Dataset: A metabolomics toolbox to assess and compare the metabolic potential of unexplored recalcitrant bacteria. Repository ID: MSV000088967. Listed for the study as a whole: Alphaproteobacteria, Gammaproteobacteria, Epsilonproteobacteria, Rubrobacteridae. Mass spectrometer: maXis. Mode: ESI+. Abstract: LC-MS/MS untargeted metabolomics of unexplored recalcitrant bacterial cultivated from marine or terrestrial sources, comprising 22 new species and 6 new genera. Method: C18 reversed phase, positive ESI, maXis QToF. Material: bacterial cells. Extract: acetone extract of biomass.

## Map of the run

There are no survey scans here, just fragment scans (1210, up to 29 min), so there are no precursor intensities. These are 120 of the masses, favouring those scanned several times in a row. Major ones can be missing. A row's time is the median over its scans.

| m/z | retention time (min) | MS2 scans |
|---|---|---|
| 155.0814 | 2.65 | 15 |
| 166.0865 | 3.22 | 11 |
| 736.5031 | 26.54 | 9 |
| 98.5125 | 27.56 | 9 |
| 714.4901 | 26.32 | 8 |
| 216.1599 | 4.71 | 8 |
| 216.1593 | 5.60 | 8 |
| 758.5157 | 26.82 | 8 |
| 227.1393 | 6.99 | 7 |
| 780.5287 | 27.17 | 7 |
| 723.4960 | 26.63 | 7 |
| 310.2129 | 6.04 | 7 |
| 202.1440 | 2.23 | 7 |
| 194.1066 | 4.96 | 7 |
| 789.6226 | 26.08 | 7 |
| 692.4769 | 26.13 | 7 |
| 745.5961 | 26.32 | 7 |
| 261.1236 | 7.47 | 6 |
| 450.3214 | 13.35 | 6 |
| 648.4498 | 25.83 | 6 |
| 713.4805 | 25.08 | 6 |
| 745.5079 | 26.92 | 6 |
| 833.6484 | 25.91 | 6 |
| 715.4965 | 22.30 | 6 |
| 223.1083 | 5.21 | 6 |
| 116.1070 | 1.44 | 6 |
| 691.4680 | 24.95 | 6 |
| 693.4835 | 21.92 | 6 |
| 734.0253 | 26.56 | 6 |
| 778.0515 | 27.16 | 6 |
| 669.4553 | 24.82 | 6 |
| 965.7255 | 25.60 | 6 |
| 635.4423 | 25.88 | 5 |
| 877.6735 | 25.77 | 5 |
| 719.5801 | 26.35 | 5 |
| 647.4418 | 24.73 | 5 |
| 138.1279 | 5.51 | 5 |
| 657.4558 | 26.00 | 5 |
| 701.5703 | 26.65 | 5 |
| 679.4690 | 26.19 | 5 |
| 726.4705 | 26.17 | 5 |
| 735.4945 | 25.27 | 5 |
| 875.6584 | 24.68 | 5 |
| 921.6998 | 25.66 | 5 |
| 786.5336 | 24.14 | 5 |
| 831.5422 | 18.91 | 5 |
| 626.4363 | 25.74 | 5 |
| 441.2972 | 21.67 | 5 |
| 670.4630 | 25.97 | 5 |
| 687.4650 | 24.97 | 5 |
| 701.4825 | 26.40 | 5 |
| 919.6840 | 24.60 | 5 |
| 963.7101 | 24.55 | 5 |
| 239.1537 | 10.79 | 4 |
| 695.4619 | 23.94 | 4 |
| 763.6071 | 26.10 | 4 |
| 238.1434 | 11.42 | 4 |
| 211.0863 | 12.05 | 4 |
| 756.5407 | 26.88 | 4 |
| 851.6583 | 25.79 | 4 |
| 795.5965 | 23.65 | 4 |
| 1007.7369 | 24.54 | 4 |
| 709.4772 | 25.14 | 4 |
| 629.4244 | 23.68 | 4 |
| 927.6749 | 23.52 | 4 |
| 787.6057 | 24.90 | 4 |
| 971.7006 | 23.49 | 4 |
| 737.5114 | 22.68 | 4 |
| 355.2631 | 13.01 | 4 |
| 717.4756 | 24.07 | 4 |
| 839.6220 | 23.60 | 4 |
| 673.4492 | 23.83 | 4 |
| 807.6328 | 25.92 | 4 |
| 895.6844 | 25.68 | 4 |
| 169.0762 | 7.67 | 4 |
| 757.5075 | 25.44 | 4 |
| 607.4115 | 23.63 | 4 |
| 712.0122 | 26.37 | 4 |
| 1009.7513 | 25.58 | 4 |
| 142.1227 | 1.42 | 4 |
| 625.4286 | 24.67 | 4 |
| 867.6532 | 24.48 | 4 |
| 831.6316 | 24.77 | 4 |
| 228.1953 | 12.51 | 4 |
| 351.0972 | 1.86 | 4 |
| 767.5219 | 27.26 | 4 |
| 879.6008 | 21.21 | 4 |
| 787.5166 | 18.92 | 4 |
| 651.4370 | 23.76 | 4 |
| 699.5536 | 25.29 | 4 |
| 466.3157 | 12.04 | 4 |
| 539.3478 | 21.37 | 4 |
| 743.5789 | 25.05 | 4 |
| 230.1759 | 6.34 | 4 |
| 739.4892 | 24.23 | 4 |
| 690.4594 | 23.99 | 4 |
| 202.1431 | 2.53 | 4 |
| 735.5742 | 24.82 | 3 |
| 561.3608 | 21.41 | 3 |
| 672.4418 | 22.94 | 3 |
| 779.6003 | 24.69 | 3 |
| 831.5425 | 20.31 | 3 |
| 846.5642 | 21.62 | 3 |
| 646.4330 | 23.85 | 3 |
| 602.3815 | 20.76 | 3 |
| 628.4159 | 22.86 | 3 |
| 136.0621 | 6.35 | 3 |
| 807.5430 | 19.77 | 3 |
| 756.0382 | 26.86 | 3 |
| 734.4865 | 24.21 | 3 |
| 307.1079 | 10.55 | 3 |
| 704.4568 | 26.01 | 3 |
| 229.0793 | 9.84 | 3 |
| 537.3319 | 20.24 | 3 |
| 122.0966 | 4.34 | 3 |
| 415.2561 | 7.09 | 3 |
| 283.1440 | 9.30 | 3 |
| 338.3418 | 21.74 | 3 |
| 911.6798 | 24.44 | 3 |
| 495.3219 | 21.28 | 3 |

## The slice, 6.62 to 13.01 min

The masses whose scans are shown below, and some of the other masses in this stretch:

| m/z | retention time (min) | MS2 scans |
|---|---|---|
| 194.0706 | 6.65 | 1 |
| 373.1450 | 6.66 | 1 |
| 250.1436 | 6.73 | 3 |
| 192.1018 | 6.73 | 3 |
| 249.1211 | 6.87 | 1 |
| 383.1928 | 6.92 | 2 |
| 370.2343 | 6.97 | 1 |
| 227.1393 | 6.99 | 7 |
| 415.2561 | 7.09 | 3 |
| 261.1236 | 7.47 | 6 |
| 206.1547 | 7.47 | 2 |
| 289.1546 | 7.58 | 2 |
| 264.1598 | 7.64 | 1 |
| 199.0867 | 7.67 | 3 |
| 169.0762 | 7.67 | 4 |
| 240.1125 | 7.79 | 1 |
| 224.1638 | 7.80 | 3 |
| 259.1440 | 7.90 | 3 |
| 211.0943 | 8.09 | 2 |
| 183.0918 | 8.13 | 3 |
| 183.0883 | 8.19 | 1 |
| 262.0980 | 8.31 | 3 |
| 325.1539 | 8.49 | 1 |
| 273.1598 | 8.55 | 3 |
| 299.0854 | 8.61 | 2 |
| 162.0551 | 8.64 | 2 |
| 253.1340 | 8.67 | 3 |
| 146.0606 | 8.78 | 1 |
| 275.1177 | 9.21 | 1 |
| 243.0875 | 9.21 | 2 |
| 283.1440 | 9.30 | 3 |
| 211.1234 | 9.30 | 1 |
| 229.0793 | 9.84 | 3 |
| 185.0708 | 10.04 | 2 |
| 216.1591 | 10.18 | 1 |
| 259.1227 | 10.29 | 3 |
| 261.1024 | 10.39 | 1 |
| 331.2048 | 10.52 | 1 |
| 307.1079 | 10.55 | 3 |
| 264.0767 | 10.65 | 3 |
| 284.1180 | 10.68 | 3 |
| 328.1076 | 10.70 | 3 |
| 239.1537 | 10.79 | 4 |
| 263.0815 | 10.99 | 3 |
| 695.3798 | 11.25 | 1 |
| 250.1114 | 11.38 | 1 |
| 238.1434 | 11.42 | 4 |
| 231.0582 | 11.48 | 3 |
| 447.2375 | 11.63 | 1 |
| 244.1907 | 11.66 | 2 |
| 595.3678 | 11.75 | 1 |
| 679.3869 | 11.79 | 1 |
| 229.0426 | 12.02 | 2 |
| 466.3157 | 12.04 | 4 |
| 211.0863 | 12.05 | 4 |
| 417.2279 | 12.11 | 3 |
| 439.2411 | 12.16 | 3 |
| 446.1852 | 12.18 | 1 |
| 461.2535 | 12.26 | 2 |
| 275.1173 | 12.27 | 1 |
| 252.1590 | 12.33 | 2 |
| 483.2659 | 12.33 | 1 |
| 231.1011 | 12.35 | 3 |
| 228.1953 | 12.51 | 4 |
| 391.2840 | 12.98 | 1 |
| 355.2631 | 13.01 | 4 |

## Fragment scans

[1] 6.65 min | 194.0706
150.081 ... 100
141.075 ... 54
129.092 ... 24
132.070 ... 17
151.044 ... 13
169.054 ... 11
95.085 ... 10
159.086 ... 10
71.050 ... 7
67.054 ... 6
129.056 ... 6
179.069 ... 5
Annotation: Precursor loses CO2 to 150.081. Fragments with one fitting formula: 129.092 C7H13O2+, 71.050 C4H7O+. No confident formula. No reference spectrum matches.

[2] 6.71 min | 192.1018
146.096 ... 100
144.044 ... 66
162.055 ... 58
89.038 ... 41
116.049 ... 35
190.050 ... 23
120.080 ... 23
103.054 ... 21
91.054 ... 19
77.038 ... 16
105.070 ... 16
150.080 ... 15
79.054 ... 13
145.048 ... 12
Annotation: Composition C11H14NO2+; not identified further. Confidence 1.00.
Peak assignments:
m/z 162.055 C9H8NO2+ (C2H6 lost)
m/z 146.096 C10H12N+ (CH2O2 lost)
m/z 144.044 C9H6NO+
m/z 120.080 C8H10N+ (C3H4O2 lost)
m/z 116.049 C8H6N+ (C3H8O2 lost)
m/z 105.070 C8H9+ (C3H5NO2 lost)
m/z 103.054 C8H7+ (C3H7NO2 lost)
m/z 91.054 C7H7+
m/z 89.038 C7H5+
m/z 79.054 C6H7+
m/z 77.038 C6H5+

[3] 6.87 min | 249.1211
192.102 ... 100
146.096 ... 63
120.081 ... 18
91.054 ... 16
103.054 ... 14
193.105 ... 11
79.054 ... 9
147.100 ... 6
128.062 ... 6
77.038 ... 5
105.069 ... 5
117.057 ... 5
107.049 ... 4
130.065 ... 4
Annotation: C11H18N2NaO3+; most likely C11H18N2O3 as [M+Na]+. No structure assigned. Confidence 0.91. Likely class: Carboxylic acids and derivatives. This ion alone may not settle the call.
Peak assignments:
m/z 192.102 C11H14NO2+
m/z 146.096 C10H12N+
m/z 120.081 C8H10N+
m/z 105.069 C8H9+
m/z 103.054 C8H7+
m/z 91.054 C7H7+
m/z 79.054 C6H7+
m/z 77.038 C6H5+

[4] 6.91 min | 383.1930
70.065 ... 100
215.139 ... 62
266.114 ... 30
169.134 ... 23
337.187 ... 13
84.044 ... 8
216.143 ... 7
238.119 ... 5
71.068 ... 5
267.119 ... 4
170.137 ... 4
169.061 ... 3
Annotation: C17H27N4O6+; most likely C17H26N4O6 as [M+H]+. No structure assigned. Confidence 0.97. Likely class: Polypeptides.
Peak assignments:
m/z 337.187 C16H25N4O4+ (CH2O2 lost)
m/z 266.114 C12H16N3O4+
m/z 238.119 C11H16N3O3+
m/z 215.139 C10H19N2O3+
m/z 169.134 C9H17N2O+
m/z 84.044 C4H6NO+
m/z 70.065 C4H8N+
Chance of each structure for C17H26N4O6 [M+H]+:
CC(C)C(NC(=O)C1CCCN1C(=O)CNC(=O)C1CCC(=O)N1)C(=O)O (in silico) (20%)
none of these (80%)

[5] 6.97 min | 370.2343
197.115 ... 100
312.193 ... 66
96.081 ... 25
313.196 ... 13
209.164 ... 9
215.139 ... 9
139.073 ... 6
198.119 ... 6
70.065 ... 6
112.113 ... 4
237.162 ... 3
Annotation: Tentative composition C18H32N3O5+. A better scan would help confirm this. Confidence 0.69.
Peak assignments:
m/z 312.193 C15H26N3O4+ (C3H6O lost)
m/z 215.139 C10H19N2O3+
m/z 209.164 C12H21N2O+
m/z 197.115 C9H15N3O2+•
m/z 96.081 C6H10N+
m/z 70.065 C4H8N+
Chance of each structure for C18H31N3O5 [M+H]+:
CC(=O)CC(C)(C)NCC(=O)N1CCCC1C(=O)NC(C(=O)O)C(C)C (in silico) (12%)
none of these (88%)

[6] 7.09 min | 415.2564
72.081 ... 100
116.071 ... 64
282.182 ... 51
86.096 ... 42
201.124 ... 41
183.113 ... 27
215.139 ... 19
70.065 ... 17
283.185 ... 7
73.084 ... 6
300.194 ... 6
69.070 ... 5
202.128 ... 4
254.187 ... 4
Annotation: C19H35N4O6+; most likely C19H34N4O6 as [M+H]+. No structure assigned. Confidence 1.00.
Peak assignments:
m/z 282.182 C14H24N3O3+
m/z 254.187 C13H24N3O2+
m/z 215.139 C10H19N2O3+
m/z 201.124 C9H17N2O3+
m/z 183.113 C9H15N2O2+
m/z 116.071 C5H10NO2+
m/z 86.096 C5H12N+
m/z 72.081 C4H10N+
m/z 70.065 C4H8N+
m/z 69.070 C5H9+
Chance of each structure for C19H34N4O6 [M+H]+:
CCC(C)C(N)C(=O)NC(CO)C(=O)NC(C(=O)N1CCCC1C(=O)O)C(C)C (in silico) (16%)
none of these (84%)

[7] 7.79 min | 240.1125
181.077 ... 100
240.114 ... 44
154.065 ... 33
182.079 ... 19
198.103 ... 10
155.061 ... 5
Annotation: C14H14N3O+; most likely C14H13N3O as [M+H]+. No structure assigned. Confidence 0.99.
Peak assignments:
m/z 240.114 precursor
m/z 198.103 C12H12N3+ (C2H2O lost)
m/z 181.077 C12H9N2+ (C2H5NO lost)
m/z 155.061 C10H7N2+ (C4H7NO lost)
m/z 154.065 C11H8N+ (C3H6N2O lost)
Chance of each structure for C14H13N3O [M+H]+:
CC(=O)NCc1nccc2c1[nH]c1ccccc12 (in silico) (17%)
N-[3-(5-cyano-1H-indol-3-yl)prop-2-enyl]acetamide, CC(=O)NCC=Cc1c[nH]c2ccc(C#N)cc12 (4%)
none of these (79%)

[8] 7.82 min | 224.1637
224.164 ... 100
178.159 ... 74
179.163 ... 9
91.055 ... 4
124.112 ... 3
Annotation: Composition C13H22NO2+; not identified further. Confidence 0.99. Likely class: Carboxylic acids and derivatives.
Peak assignments:
m/z 224.164 precursor
m/z 178.159 C12H20N+ (CH2O2 lost)
m/z 124.112 C8H14N+
m/z 91.055 C7H7+

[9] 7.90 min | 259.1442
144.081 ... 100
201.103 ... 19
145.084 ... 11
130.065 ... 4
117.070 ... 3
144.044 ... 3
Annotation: C15H19N2O2+; most likely C15H18N2O2 as [M+H]+. No structure assigned. Confidence 0.97. Likely class: Indoles and derivatives.
Peak assignments:
m/z 201.103 C12H13N2O+ (C3H6O lost)
m/z 144.081 C10H10N+
m/z 130.065 C9H8N+

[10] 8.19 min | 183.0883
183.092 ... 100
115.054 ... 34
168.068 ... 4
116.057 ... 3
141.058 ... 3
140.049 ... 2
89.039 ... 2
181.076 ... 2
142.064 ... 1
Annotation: Fragments with one fitting formula: 115.054 C9H7+, 89.039 C7H5+. No confident formula. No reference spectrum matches.

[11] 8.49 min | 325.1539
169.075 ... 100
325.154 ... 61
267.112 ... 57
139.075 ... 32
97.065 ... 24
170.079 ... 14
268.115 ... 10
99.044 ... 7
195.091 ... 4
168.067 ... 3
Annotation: Tentative composition C19H21N2O3+. Confidence 0.61.
Peak assignments:
m/z 325.154 precursor
m/z 267.112 C16H15N2O2+ (C3H6O lost)
m/z 169.075 C11H9N2+
m/z 139.075 C8H11O2+
m/z 99.044 C5H7O2+
m/z 97.065 C6H9O+

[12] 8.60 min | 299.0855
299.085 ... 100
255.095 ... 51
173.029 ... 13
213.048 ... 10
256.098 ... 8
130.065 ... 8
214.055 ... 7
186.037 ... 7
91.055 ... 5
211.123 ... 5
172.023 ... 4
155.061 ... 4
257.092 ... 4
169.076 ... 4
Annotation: Tentative composition C16H15N2O2S+. Confidence 0.72.
Peak assignments:
m/z 299.085 precursor
m/z 255.095 C15H15N2S+ (CO2 lost)
m/z 214.055 C12H10N2S+•
m/z 213.048 C12H9N2S+ (C4H6O2 lost)
m/z 211.123 C14H15N2+ (C2O2S lost)
m/z 186.037 C11H8NS+
m/z 173.029 C10H7NS+•
m/z 172.023 C10H6NS+
m/z 169.076 C11H9N2+
m/z 155.061 C10H7N2+
m/z 130.065 C9H8N+
m/z 91.055 C7H7+

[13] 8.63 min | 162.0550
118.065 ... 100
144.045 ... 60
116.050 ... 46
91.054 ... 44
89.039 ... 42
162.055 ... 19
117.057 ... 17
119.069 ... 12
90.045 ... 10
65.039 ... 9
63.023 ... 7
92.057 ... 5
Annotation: Level 2: Indole-3-carboxylic acid | C9H7NO2 | [M+H]+ | O=C(O)c1c[nH]c2ccccc12. Compound class: Indoles and derivatives.
Peak assignments:
m/z 162.055 precursor
m/z 144.045 C9H6NO+ (H2O lost)
m/z 118.065 C8H8N+ (CO2 lost)
m/z 117.057 C8H7N+•
m/z 116.050 C8H6N+ (CH2O2 lost)
m/z 91.054 C7H7+ (C2HNO2 lost)
m/z 89.039 C7H5+ (C2H3NO2 lost)
m/z 65.039 C5H5+ (C4H3NO2 lost)

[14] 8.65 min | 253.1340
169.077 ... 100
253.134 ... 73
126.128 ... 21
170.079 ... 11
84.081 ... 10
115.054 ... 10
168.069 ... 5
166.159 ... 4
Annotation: C16H17N2O+; most likely C16H16N2O as [M+H]+. No structure assigned. Confidence 0.77.
Peak assignments:
m/z 253.134 precursor
m/z 169.077 C11H9N2+ (C5H8O lost)
m/z 115.054 C9H7+
m/z 84.081 C5H10N+

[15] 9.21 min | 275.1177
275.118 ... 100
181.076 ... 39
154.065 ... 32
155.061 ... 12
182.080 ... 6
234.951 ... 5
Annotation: C18H15N2O+; most likely C18H14N2O as [M+H]+. No structure assigned. Confidence 1.00.
Peak assignments:
m/z 275.118 precursor
m/z 181.076 C12H9N2+ (C6H6O lost)
m/z 155.061 C10H7N2+
m/z 154.065 C11H8N+
Chance of each structure for C18H14N2O [M+H]+:
Marinoquinoline D, Oc1ccc(Cc2nc3ccccc3c3cc[nH]c23)cc1 (12%)
Oc1ccc(Cc2nccc3c2[nH]c2ccccc23)cc1 (in silico) (6%)
none of these (82%)

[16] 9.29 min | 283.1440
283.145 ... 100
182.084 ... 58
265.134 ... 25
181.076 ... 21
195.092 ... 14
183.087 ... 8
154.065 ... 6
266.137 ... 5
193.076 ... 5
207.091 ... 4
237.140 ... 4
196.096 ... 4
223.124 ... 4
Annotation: C17H19N2O2+; most likely C17H18N2O2 as [M+H]+. No structure assigned. Confidence 0.99.
Peak assignments:
m/z 283.145 precursor
m/z 265.134 C17H17N2O+ (H2O lost)
m/z 237.140 C16H17N2+ (CH2O2 lost)
m/z 223.124 C15H15N2+ (C2H4O2 lost)
m/z 207.091 C14H11N2+ (C3H8O2 lost)
m/z 195.092 C13H11N2+ (C4H8O2 lost)
m/z 193.076 C13H9N2+ (C4H10O2 lost)
m/z 182.084 C12H10N2+•
m/z 181.076 C12H9N2+
m/z 154.065 C11H8N+
Chance of each structure for C17H18N2O2 [M+H]+:
O=C(O)CCCCCc1nccc2c1[nH]c1ccccc12 (in silico) (15%)
none of these (85%)

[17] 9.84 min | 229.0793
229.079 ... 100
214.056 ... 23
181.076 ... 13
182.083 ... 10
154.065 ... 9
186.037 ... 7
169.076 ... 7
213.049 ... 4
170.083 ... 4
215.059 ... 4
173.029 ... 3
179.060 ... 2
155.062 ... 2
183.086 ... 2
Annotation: C13H13N2S+; most likely C13H12N2S as [M+H]+. No structure assigned. Confidence 0.98.
Peak assignments:
m/z 229.079 precursor
m/z 214.056 C12H10N2S+•
m/z 213.049 C12H9N2S+ (CH4 lost)
m/z 186.037 C11H8NS+ (C2H5N lost)
m/z 182.083 C12H10N2+•
m/z 181.076 C12H9N2+ (CH4S lost)
m/z 179.060 C12H7N2+
m/z 173.029 C10H7NS+•
m/z 169.076 C11H9N2+ (C2H4S lost)
m/z 154.065 C11H8N+ (C2H5NS lost)
Chance of each structure for C13H12N2S [M+H]+:
1-methyl-4-methylthio-beta-carboline, CSc1cnc(C)c2[nH]c3ccccc3c12 (23%)
none of these (77%)

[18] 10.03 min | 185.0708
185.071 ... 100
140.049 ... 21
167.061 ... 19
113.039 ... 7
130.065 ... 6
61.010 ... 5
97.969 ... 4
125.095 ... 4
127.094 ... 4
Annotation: C11H9N2O+; most likely C11H8N2O as [M+H]+. No structure assigned. Confidence 0.97.
Peak assignments:
m/z 185.071 precursor
m/z 167.061 C11H7N2+ (H2O lost)
m/z 140.049 C10H6N+ (CH3NO lost)
m/z 130.065 C9H8N+ (C2HNO lost)
m/z 113.039 C9H5+ (C2H4N2O lost)

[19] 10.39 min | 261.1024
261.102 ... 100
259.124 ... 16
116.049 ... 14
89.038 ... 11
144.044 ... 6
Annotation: C17H13N2O+; most likely C17H12N2O as [M+H]+. No structure assigned. Confidence 0.80.
Peak assignments:
m/z 261.102 precursor
m/z 144.044 C9H6NO+
m/z 116.049 C8H6N+
m/z 89.038 C7H5+
Chance of each structure for C17H12N2O [M+H]+:
bis(1H-indol-3-yl)methanone, O=C(c1c[nH]c2ccccc12)c1c[nH]c2ccccc12 (33%)
bis(1H-indol-2-yl)methanone, O=C(c1cc2ccccc2[nH]1)c1cc2ccccc2[nH]1 (17%)
1H-indol-2-yl(1H-indol-3-yl)methanone, O=C(c1cc2ccccc2[nH]1)c1c[nH]c2ccccc12 (15%)
none of these (35%)

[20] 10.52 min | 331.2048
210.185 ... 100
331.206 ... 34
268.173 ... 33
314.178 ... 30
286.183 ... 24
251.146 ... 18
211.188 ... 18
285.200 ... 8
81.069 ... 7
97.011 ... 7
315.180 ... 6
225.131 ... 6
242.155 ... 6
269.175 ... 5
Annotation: Composition C16H31N2O3S+; not identified further. Confidence 0.96. Likely class: Carboxylic acids and derivatives.
Peak assignments:
m/z 331.206 precursor
m/z 314.178 C16H28NO3S+ (NH3 lost)
m/z 286.183 C15H28NO2S+ (CH3NO lost)
m/z 285.200 C15H29N2OS+ (CH2O2 lost)
m/z 268.173 C15H26NOS+ (CH5NO2 lost)
m/z 251.146 C15H23OS+
m/z 225.131 C13H21OS+
m/z 210.185 C13H24NO+
m/z 97.011 C5H5S+
m/z 81.069 C6H9+

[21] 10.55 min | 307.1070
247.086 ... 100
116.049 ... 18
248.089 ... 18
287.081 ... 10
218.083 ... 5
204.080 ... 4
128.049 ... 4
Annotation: Precursor loses C2H4O2 to 247.086. Candidate ion formulas, none certain: C18H15N2O3+ 0.73. The first would be C18H14N2O3 as [M+H]+. Assuming C18H15N2O3+: assigned ions: 247.086 C16H11N2O+, 204.080 C15H10N+, 116.049 C8H6N+. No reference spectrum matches.

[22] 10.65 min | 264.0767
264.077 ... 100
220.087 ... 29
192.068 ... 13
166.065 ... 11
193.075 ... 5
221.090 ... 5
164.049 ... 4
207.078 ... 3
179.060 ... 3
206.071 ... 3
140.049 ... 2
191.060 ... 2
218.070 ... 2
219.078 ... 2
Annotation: C15H10N3O2+; most likely C15H9N3O2 as [M+H]+. No structure assigned. Confidence 0.88.
Peak assignments:
m/z 264.077 precursor
m/z 220.087 C14H10N3+ (CO2 lost)
m/z 218.070 C14H8N3+ (CH2O2 lost)
m/z 207.078 C13H9N3+•
m/z 206.071 C13H8N3+ (C2H2O2 lost)
m/z 193.075 C13H9N2+ (C2HNO2 lost)
m/z 192.068 C13H8N2+•
m/z 191.060 C13H7N2+ (C2H3NO2 lost)
m/z 179.060 C12H7N2+ (C3H3NO2 lost)
m/z 166.065 C12H8N+ (C3H2N2O2 lost)
m/z 140.049 C10H6N+

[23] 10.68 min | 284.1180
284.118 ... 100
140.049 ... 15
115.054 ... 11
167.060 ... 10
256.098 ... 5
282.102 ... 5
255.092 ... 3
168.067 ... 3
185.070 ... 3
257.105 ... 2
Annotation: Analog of 1-(Quinolin-8-yl)-9H-pyrido[3,4-b]indole (c1cnc2c(-c3nccc4c3[nH]c3ccccc34)cccc2c1); mass difference -12.0000, -C. (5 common, 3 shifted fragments) That gives C19H13N3 ([M+H]+). The formula is firmer than the structure.
Peak assignments:
m/z 284.118 precursor
m/z 256.098 C18H12N2+•
m/z 167.060 C11H7N2+
m/z 140.049 C10H6N+
m/z 115.054 C9H7+

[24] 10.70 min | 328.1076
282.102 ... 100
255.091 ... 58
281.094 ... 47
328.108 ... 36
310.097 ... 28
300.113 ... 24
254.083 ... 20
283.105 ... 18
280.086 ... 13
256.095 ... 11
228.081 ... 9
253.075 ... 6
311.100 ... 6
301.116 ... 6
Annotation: C20H14N3O2+; most likely C20H13N3O2 as [M+H]+. No structure assigned. Confidence 0.93.
Peak assignments:
m/z 328.108 precursor
m/z 310.097 C20H12N3O+ (H2O lost)
m/z 300.113 C19H14N3O+ (CO lost)
m/z 282.102 C19H12N3+ (CH2O2 lost)
m/z 281.094 C19H11N3+•
m/z 280.086 C19H10N3+ (CH4O2 lost)
m/z 255.091 C18H11N2+ (C2H3NO2 lost)
m/z 254.083 C18H10N2+•
m/z 228.081 C17H10N+
Chance of each structure for C20H13N3O2 [M+H]+:
1-(1H-indol-3-yl)-9H-pyrido[3,4-b]indole-3-carboxylic acid, O=C(O)c1cc2c([nH]c3ccccc32)c(-c2c[nH]c3ccccc23)n1 (45%)
Bisindolylmaleimide, O=C1N=C(O)C(c2c[nH]c3ccccc23)=C1c1c[nH]c2ccccc12 (7%)
5,8-diphenylpyrido[3,4-d]pyridazine-7-carboxylic acid, O=C(O)c1nc(-c2ccccc2)c2cnncc2c1-c1ccccc1 (5%)
O=C1NC(O)c2c1c1c3ccccc3[nH]c1c1[nH]c3ccccc3c21 (3%)
none of these (40%)

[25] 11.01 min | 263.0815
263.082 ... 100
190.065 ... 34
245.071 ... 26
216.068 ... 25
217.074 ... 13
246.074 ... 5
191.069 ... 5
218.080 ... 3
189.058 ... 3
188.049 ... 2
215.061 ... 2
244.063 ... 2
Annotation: C16H11N2O2+; most likely C16H10N2O2 as [M+H]+. No structure assigned. Confidence 0.95.
Peak assignments:
m/z 263.082 precursor
m/z 245.071 C16H9N2O+ (H2O lost)
m/z 216.068 C15H8N2+•
m/z 190.065 C14H8N+ (C2H3NO2 lost)
Chance of each structure for C16H10N2O2 [M+H]+:
5,8-dihydroquinolino[3,4-c]quinoline-6,7-dione, O=c1[nH]c2ccccc2c2c1c(=O)[nH]c1ccccc12 (14%)
6H-indolo[2,3-b]quinoline-4-carboxylic acid, O=C(O)c1cccc2cc3c(nc12)[nH]c1ccccc13 (8%)
5H-indolo[3,2-b]quinoline-11-carboxylic acid, O=C(O)c1c2nc3ccccc3c-2[nH]c2ccccc12 (6%)
none of these (72%)

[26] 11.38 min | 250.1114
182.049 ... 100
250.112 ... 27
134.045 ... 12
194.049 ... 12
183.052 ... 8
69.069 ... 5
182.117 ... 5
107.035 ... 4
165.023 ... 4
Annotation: C11H16N5S+; most likely C11H15N5S as [M+H]+. No structure assigned. Confidence 0.97. Likely class: Imidazopyrimidines.
Peak assignments:
m/z 250.112 precursor
m/z 194.049 C7H8N5S+ (C4H8 lost)
m/z 182.049 C6H8N5S+ (C5H8 lost)
m/z 134.045 C5H4N5+
m/z 69.069 C5H9+
Chance of each structure for C11H15N5S [M+H]+:
N-(3-methylbut-2-enyl)-2-methylsulfanyl-7H-purin-6-amine, CSc1nc(NCC=C(C)C)c2[nH]cnc2n1 (34%)
none of these (66%)

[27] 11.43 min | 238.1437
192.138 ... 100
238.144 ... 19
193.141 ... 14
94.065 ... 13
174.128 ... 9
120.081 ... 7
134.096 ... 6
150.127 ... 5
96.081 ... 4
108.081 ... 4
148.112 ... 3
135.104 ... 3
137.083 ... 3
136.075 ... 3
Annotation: C13H20NO3+; most likely C13H19NO3 as [M+H]+. No structure assigned. Confidence 0.94.
Peak assignments:
m/z 238.144 precursor
m/z 192.138 C12H18NO+ (CH2O2 lost)
m/z 174.128 C12H16N+ (CH2O2 + H2O lost)
m/z 150.127 C10H16N+ (C3H4O3 lost)
m/z 134.096 C9H12N+
m/z 120.081 C8H10N+
m/z 94.065 C6H8N+

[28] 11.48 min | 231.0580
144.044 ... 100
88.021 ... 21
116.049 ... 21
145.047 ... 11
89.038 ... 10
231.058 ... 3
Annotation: Tentatively 3-(4,5-dihydro-1,3-thiazole-2-carbonyl)-1H-indole, O=C(C1=NCCS1)c1c[nH]c2ccccc12 (C12H10N2OS, [M+H]+). Confidence 0.56. Likely class: Indoles and derivatives.
Peak assignments:
m/z 231.058 precursor
m/z 144.044 C9H6NO+ (C3H5NS lost)
m/z 116.049 C8H6N+
m/z 89.038 C7H5+
m/z 88.021 C3H6NS+
Chance of each structure for C12H10N2OS [M+H]+:
3-(4,5-dihydro-1,3-thiazole-2-carbonyl)-1H-indole, O=C(C1=NCCS1)c1c[nH]c2ccccc12 (56%)
none of these (44%)

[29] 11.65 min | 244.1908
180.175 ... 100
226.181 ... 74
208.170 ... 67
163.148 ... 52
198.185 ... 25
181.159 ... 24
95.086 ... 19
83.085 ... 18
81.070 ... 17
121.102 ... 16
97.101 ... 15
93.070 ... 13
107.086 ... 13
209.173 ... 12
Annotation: Composition C13H26NO3+; not identified further. Confidence 1.00. Likely class: Fatty Acyls.
Peak assignments:
m/z 226.181 C13H24NO2+ (H2O lost)
m/z 208.170 C13H22NO+ (2 H2O lost)
m/z 198.185 C12H24NO+ (CH2O2 lost)
m/z 181.159 C12H21O+ (CH5NO2 lost)
m/z 180.175 C12H22N+ (CH2O2 + H2O lost)
m/z 163.148 C12H19+
m/z 121.102 C9H13+
m/z 107.086 C8H11+
m/z 97.101 C7H13+
m/z 95.086 C7H11+
m/z 93.070 C7H9+
m/z 83.085 C6H11+
m/z 81.070 C6H9+

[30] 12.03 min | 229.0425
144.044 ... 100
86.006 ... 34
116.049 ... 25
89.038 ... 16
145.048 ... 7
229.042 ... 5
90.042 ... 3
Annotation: C12H9N2OS+; most likely C12H8N2OS as [M+H]+. No structure assigned. Confidence 0.99. Likely class: Indoles and derivatives.
Peak assignments:
m/z 229.042 precursor
m/z 144.044 C9H6NO+ (C3H3NS lost)
m/z 116.049 C8H6N+
m/z 89.038 C7H5+
m/z 86.006 C3H4NS+

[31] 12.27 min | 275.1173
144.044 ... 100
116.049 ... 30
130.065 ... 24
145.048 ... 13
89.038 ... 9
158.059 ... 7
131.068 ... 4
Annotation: C18H15N2O+; most likely C18H14N2O as [M+H]+. No structure assigned. Confidence 0.71. Likely class: Indoles and derivatives.
Peak assignments:
m/z 158.059 C10H8NO+
m/z 144.044 C9H6NO+
m/z 130.065 C9H8N+
m/z 116.049 C8H6N+
m/z 89.038 C7H5+
Chance of each structure for C18H14N2O [M+H]+:
1,2-bis(1H-indol-3-yl)ethanone, O=C(Cc1c[nH]c2ccccc12)c1c[nH]c2ccccc12 (22%)
none of these (78%)

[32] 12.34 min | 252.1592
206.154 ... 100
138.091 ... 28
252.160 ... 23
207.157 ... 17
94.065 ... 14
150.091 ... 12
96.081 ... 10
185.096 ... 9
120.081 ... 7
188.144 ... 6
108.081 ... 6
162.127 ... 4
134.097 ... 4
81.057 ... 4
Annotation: C14H22NO3+; most likely C14H21NO3 as [M+H]+. No structure assigned. Confidence 0.97.
Peak assignments:
m/z 252.160 precursor
m/z 206.154 C13H20NO+ (CH2O2 lost)
m/z 188.144 C13H18N+ (CH2O2 + H2O lost)
m/z 185.096 C13H13O+
m/z 162.127 C11H16N+ (C3H6O3 lost)
m/z 150.091 C9H12NO+
m/z 138.091 C8H12NO+
m/z 120.081 C8H10N+
m/z 108.081 C7H10N+
m/z 96.081 C6H10N+
m/z 94.065 C6H8N+

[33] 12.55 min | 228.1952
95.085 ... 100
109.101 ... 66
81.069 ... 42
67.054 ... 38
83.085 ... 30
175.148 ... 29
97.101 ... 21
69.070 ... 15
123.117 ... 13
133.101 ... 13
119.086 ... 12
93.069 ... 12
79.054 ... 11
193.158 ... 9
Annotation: Composition C13H26NO2+; not identified further. Confidence 1.00.
Peak assignments:
m/z 193.158 C13H21O+ (H2O + NH3 lost)
m/z 175.148 C13H19+ (2 H2O + NH3 lost)
m/z 133.101 C10H13+
m/z 123.117 C9H15+
m/z 119.086 C9H11+
m/z 109.101 C8H13+
m/z 97.101 C7H13+
m/z 95.085 C7H11+
m/z 93.069 C7H9+
m/z 83.085 C6H11+
m/z 81.069 C6H9+
m/z 79.054 C6H7+
m/z 69.070 C5H9+
m/z 67.054 C5H7+

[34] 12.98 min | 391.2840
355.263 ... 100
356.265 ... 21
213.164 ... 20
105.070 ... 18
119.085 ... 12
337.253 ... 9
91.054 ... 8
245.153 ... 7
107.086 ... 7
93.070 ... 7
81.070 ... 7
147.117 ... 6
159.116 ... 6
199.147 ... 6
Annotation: Composition C24H39O4+; not identified further. Confidence 1.00. Likely class: Steroids and steroid derivatives.
Peak assignments:
m/z 355.263 C24H35O2+ (2 H2O lost)
m/z 337.253 C24H33O+ (3 H2O lost)
m/z 245.153 C16H21O2+
m/z 213.164 C16H21+
m/z 199.147 C15H19+
m/z 159.116 C12H15+
m/z 147.117 C11H15+
m/z 119.085 C9H11+
m/z 107.086 C8H11+
m/z 105.070 C8H9+
m/z 93.070 C7H9+
m/z 91.054 C7H7+
m/z 81.070 C6H9+

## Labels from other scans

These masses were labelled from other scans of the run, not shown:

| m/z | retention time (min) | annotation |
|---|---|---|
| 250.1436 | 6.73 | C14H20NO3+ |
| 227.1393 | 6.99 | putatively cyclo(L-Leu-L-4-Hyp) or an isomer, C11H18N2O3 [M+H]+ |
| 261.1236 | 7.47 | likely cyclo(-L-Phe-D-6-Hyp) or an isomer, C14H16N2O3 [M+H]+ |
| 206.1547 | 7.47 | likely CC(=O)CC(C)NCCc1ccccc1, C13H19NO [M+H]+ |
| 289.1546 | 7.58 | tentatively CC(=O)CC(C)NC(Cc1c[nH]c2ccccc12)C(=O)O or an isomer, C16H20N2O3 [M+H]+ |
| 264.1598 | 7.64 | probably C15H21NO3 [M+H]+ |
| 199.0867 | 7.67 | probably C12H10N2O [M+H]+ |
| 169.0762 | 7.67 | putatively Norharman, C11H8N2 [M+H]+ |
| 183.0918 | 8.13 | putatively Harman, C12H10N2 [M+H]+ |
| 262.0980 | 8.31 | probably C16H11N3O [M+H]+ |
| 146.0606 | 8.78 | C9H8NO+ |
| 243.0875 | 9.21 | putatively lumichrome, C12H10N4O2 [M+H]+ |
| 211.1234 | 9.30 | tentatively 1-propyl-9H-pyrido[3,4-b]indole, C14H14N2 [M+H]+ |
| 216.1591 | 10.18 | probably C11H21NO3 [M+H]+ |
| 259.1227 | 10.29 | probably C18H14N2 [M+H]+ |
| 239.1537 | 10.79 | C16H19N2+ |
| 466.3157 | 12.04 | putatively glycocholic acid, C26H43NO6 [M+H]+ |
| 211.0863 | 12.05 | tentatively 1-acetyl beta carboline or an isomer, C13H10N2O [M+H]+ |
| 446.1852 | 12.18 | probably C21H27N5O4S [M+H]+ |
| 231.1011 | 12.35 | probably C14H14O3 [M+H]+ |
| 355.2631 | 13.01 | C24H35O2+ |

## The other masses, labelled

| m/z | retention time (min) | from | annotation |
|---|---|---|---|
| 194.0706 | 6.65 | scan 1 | no label |
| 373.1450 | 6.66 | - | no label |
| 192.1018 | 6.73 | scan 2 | C11H14NO2+ |
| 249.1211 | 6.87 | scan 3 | probably C11H18N2O3 [M+Na]+ |
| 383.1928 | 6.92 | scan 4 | probably C17H26N4O6 [M+H]+ |
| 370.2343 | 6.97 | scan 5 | tentatively C18H32N3O5+ |
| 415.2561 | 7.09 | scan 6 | probably C19H34N4O6 [M+H]+ |
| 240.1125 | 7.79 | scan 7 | probably C14H13N3O [M+H]+ |
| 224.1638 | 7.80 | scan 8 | C13H22NO2+ |
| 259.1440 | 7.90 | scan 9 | probably C15H18N2O2 [M+H]+ |
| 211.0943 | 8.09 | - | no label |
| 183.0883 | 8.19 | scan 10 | no label |
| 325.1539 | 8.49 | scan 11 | tentatively C19H21N2O3+ |
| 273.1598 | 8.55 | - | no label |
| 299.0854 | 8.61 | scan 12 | tentatively C16H15N2O2S+ |
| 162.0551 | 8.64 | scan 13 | putatively Indole-3-carboxylic acid, C9H7NO2 [M+H]+ |
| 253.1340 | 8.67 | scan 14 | probably C16H16N2O [M+H]+ |
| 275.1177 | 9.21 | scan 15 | probably C18H14N2O [M+H]+ |
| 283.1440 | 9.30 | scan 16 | probably C17H18N2O2 [M+H]+ |
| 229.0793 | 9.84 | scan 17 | probably C13H12N2S [M+H]+ |
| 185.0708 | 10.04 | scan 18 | probably C11H8N2O [M+H]+ |
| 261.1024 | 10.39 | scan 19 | probably C17H12N2O [M+H]+ |
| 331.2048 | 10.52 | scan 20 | C16H31N2O3S+ |
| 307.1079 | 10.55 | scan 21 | no label |
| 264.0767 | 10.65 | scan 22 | probably C15H9N3O2 [M+H]+ |
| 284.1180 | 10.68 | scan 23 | probably C19H13N3 [M+H]+ |
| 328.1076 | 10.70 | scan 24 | probably C20H13N3O2 [M+H]+ |
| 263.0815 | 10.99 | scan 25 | probably C16H10N2O2 [M+H]+ |
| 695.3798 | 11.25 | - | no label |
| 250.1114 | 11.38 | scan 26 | probably C11H15N5S [M+H]+ |
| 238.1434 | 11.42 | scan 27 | probably C13H19NO3 [M+H]+ |
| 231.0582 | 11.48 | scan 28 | tentatively 3-(4,5-dihydro-1,3-thiazole-2-carbonyl)-1H-indole, C12H10N2OS [M+H]+ |
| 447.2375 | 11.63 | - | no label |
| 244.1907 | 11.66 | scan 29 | C13H26NO3+ |
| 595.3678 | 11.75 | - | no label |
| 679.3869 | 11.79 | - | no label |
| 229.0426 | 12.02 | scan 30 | probably C12H8N2OS [M+H]+ |
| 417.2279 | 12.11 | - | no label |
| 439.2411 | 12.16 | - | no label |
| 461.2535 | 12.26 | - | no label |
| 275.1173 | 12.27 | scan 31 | probably C18H14N2O [M+H]+ |
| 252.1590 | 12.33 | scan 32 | probably C14H21NO3 [M+H]+ |
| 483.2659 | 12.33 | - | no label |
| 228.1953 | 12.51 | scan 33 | C13H26NO2+ |
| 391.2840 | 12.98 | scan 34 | C24H39O4+ |